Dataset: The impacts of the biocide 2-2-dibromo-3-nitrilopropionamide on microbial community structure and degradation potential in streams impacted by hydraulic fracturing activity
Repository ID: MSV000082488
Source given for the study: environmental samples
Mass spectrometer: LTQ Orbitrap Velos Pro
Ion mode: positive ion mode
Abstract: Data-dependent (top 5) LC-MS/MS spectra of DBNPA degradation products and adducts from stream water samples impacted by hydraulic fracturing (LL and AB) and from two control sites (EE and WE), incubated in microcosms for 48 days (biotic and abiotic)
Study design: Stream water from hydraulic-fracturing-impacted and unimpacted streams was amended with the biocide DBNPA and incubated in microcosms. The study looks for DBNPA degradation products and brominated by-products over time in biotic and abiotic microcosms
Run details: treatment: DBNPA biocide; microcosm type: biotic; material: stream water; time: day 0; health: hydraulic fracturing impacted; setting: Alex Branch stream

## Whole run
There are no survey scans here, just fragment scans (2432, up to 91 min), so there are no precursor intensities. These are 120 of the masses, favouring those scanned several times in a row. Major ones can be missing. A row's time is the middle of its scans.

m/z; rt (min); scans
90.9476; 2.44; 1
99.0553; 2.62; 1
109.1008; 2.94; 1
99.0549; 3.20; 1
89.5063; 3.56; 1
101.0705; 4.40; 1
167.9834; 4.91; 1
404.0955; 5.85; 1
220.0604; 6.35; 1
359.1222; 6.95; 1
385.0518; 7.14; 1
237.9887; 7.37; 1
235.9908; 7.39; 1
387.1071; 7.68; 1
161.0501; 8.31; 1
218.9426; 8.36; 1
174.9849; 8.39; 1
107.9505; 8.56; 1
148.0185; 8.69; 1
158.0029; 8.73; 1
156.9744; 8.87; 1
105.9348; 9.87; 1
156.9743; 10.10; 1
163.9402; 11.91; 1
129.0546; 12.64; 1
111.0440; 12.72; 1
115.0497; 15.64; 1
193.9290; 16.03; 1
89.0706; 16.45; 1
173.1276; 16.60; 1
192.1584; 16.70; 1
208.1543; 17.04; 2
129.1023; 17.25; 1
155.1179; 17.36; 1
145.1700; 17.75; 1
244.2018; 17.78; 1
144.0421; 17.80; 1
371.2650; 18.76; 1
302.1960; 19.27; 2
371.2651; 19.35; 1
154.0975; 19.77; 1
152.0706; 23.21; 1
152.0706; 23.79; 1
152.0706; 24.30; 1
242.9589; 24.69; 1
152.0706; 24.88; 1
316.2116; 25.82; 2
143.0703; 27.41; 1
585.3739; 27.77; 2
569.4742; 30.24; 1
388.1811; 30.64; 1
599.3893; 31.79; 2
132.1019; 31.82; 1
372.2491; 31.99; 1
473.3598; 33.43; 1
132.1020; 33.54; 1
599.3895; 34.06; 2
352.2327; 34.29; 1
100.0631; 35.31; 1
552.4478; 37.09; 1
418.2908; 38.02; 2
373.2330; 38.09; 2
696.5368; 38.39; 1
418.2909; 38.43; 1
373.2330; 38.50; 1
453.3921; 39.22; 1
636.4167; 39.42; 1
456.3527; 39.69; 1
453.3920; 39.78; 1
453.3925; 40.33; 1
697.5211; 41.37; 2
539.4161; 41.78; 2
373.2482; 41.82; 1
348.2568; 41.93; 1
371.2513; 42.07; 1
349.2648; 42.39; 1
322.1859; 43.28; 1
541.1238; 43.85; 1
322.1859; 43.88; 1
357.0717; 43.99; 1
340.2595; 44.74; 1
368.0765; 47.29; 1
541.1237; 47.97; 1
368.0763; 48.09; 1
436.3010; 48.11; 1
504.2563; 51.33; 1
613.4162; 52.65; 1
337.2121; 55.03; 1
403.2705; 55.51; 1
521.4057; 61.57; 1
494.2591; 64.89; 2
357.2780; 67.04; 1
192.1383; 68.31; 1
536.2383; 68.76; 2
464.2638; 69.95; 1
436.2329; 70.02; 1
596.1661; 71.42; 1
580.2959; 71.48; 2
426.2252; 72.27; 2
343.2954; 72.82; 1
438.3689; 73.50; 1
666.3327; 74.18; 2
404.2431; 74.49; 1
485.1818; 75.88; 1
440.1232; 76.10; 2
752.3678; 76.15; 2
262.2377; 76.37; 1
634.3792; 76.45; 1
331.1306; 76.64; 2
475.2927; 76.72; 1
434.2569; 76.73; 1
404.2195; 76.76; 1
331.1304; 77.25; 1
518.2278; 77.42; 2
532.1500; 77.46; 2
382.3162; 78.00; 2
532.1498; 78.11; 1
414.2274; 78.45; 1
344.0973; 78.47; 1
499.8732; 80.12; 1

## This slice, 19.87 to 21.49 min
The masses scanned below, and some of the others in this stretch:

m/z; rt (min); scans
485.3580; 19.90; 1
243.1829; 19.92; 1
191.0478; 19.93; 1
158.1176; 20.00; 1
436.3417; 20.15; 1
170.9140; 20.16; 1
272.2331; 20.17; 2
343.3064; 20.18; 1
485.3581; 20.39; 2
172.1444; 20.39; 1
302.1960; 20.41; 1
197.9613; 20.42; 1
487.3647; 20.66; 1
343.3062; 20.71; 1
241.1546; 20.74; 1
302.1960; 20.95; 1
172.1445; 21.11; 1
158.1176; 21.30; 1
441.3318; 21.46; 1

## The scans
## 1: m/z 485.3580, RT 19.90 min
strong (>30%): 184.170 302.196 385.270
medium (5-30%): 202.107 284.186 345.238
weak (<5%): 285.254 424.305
Tentative formulas, best first: C26H49N2O6+, score 0.46.

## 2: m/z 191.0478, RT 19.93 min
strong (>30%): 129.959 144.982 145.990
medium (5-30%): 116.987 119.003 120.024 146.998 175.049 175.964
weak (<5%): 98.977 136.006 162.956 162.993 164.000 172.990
Likely metal adduct ion.

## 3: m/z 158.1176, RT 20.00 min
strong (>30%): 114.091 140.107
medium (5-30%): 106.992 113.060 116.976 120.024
C8H16NO2+; most likely C8H15NO2 as [M+H]+. No structure assigned.
Fragment ions:
113.060 C6H9O2+
114.091 C6H12NO+
140.107 C8H14NO+

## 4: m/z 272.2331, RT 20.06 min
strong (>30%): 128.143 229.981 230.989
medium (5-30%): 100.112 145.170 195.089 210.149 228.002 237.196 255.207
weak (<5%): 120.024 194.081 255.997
Mass differences fit NH3 to 255.207. Low-mass fragments fit 145.170 C8H21N2+, 128.143 C8H18N+, 100.112 C6H14N+.

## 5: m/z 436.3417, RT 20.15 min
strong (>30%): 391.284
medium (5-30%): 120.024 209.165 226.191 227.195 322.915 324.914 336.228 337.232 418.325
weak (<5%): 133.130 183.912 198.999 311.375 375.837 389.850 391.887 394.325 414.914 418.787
Ion formula probably C26H46NO4+.
Fragment ions:
336.228 C20H32O4+•
391.284 C24H39O4+

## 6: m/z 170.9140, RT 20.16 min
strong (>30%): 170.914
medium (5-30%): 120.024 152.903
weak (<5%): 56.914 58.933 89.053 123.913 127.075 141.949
Ion formula probably C2H3Cl3NaO+.

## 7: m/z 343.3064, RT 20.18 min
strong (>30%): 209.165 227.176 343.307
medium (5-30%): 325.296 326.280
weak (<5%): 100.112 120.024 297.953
The ion is C18H39N4O2+.

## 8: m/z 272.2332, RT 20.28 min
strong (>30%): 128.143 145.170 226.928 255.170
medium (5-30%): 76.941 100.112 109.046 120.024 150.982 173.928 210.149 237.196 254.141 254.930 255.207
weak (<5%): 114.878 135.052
Mass differences fit NH3 to 255.207, H2O + NH3 to 237.196. Low-mass fragments fit 145.170 C8H21N2+, 128.143 C8H18N+, 100.112 C6H14N+.

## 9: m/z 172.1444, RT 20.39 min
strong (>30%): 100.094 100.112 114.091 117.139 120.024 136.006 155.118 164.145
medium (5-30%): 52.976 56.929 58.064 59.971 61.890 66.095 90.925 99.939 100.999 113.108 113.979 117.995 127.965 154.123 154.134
C8H18N3O+; most likely C8H17N3O as [M+H]+. No structure assigned. Some main peaks are unassigned, so the spectrum may be mixed.

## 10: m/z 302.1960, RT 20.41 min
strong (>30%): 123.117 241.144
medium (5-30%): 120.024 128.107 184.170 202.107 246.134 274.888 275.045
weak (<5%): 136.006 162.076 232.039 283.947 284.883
C15H28NO5+; most likely C15H27NO5 as [M+H]+. No structure assigned.
Fragment ions:
123.117 C9H15+
128.107 C7H14NO+
184.170 C11H22NO+
202.107 C9H16NO4+
241.144 C13H21O4+
246.134 C11H20NO5+
Candidates for C15H27NO5 [M+H]+, with the chance of each:
0.15 CC1(C)CC(OC(=O)CCC(=O)O)CC(C)(C)N1CCO
0.08 CC1(C)CC(O)CC(C)(C)N1CCOC(=O)CCC(=O)O
0.04 CCON1C(C)(C)CC(OC(=O)CCC(=O)O)CC1(C)C
0.04 CC(O)N1C(C)(C)CC(OC(=O)CCC(=O)O)CC1(C)C
0.69 none of these

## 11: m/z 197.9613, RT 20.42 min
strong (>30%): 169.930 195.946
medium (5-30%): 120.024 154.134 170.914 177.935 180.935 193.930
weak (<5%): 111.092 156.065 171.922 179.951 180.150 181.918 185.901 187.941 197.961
Likely inorganic or metal-containing ion.

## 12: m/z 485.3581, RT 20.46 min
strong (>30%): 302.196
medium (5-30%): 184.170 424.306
Ion formula probably C26H49N2O6+.
Fragment ions:
184.170 C11H22NO+
302.196 C15H28NO5+
424.306 C24H42NO5+
Candidates for C26H48N2O6 [M+H]+, with the chance of each:
0.09 CC1(C)CC(OC(=O)CCC(=O)OC2CC(C)(C)N(CCO)C(C)(C)C2)CC(C)(C)N1CCO
0.09 CCON1C(C)(C)CC(OC(=O)CCC(=O)OC2CC(C)(C)N(OCC)C(C)(C)C2)CC1(C)C
0.04 CC(O)N1C(C)(C)CC(OC(=O)CCC(=O)OC2CC(C)(C)N(C(C)O)C(C)(C)C2)CC1(C)C
0.03 CC1(C)CC(O)CC(C)(C)N1CCOC(=O)CCC(=O)OCCN1C(C)(C)CC(O)CC1(C)C (in silico)
0.75 none of these

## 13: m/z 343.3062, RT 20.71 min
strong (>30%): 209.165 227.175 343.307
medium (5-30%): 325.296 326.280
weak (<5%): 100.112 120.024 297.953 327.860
The ion is C18H39N4O2+.

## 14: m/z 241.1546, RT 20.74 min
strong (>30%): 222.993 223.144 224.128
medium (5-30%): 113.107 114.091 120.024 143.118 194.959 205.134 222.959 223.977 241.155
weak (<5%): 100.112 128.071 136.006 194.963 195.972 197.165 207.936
C12H21N2O3+; most likely C12H20N2O3 as [M+H]+. No structure assigned.
Fragment ions:
113.107 C6H13N2+
114.091 C6H12NO+
143.118 C7H15N2O+
205.134 C12H17N2O+
223.144 C12H19N2O2+
224.128 C12H18NO3+
241.155 C12H21N2O3+ (precursor)

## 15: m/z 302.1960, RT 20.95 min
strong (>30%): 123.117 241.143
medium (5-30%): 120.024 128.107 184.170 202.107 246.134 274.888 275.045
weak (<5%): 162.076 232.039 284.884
C15H28NO5+; most likely C15H27NO5 as [M+H]+. No structure assigned. Class: Fatty Acyls.
Fragment ions:
123.117 C9H15+
128.107 C7H14NO+
184.170 C11H22NO+
202.107 C9H16NO4+
241.143 C13H21O4+
246.134 C11H20NO5+
Candidates for C15H27NO5 [M+H]+, with the chance of each:
0.15 CC1(C)CC(OC(=O)CCC(=O)O)CC(C)(C)N1CCO
0.08 CC1(C)CC(O)CC(C)(C)N1CCOC(=O)CCC(=O)O
0.04 CCON1C(C)(C)CC(OC(=O)CCC(=O)O)CC1(C)C
0.04 CC(O)N1C(C)(C)CC(OC(=O)CCC(=O)O)CC1(C)C
0.69 none of these

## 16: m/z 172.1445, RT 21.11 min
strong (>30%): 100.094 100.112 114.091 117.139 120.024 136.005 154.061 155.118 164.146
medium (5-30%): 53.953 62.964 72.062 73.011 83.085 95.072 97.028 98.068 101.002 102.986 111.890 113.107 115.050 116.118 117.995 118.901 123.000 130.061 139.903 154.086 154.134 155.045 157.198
C8H18N3O+; most likely C8H17N3O as [M+H]+. No structure assigned. Some main peaks are unassigned, so the spectrum may be mixed.

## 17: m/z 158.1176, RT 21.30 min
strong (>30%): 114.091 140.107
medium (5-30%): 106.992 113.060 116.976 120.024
C8H16NO2+; most likely C8H15NO2 as [M+H]+. No structure assigned.
Fragment ions:
113.060 C6H9O2+
114.091 C6H12NO+
140.107 C8H14NO+

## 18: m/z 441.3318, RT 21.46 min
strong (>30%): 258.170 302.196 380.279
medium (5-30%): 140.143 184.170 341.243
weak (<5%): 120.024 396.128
Tentative formulas, best first: C24H45N2O5+, score 0.76. If C24H45N2O5+: assigned product ions: 380.279 C22H38NO4+, 341.243 C18H33N2O4+, 302.196 C15H28NO5+, 258.170 C13H24NO4+, 184.170 C11H22NO+, 140.143 C9H18N+.

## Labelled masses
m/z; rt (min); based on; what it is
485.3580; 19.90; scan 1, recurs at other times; unknown (perhaps background, or a peak's tail)
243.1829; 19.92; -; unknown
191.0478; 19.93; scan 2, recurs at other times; probably a metal adduct ion (perhaps background, or a peak's tail)
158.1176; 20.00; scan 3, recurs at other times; probably C8H15NO2 [M+H]+ (perhaps background, or a peak's tail)
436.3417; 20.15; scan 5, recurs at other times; tentatively C26H46NO4+ (perhaps background, or a peak's tail)
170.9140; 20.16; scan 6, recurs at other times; tentatively C2H3Cl3NaO+ (perhaps background, or a peak's tail)
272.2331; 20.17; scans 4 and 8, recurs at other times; unknown (perhaps background, or a peak's tail)
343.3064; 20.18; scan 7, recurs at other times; probably C18H39N4O2+ (perhaps background, or a peak's tail)
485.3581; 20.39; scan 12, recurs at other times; tentatively C26H49N2O6+ (perhaps background, or a peak's tail)
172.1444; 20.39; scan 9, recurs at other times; probably C8H17N3O [M+H]+ (the spectrum may be mixed) (perhaps background, or a peak's tail)
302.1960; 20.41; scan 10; probably C15H27NO5 [M+H]+
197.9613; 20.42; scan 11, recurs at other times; probably an inorganic or metal-containing ion (perhaps background, or a peak's tail)
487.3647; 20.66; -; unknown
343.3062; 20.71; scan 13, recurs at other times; probably C18H39N4O2+ (perhaps background, or a peak's tail)
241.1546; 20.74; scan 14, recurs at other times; probably C12H20N2O3 [M+H]+ (perhaps background, or a peak's tail)
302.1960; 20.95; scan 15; probably C15H27NO5 [M+H]+
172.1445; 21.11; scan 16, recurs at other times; probably C8H17N3O [M+H]+ (the spectrum may be mixed) (perhaps background, or a peak's tail)
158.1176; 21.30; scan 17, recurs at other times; probably C8H15NO2 [M+H]+ (perhaps background, or a peak's tail)
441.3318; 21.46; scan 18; unknown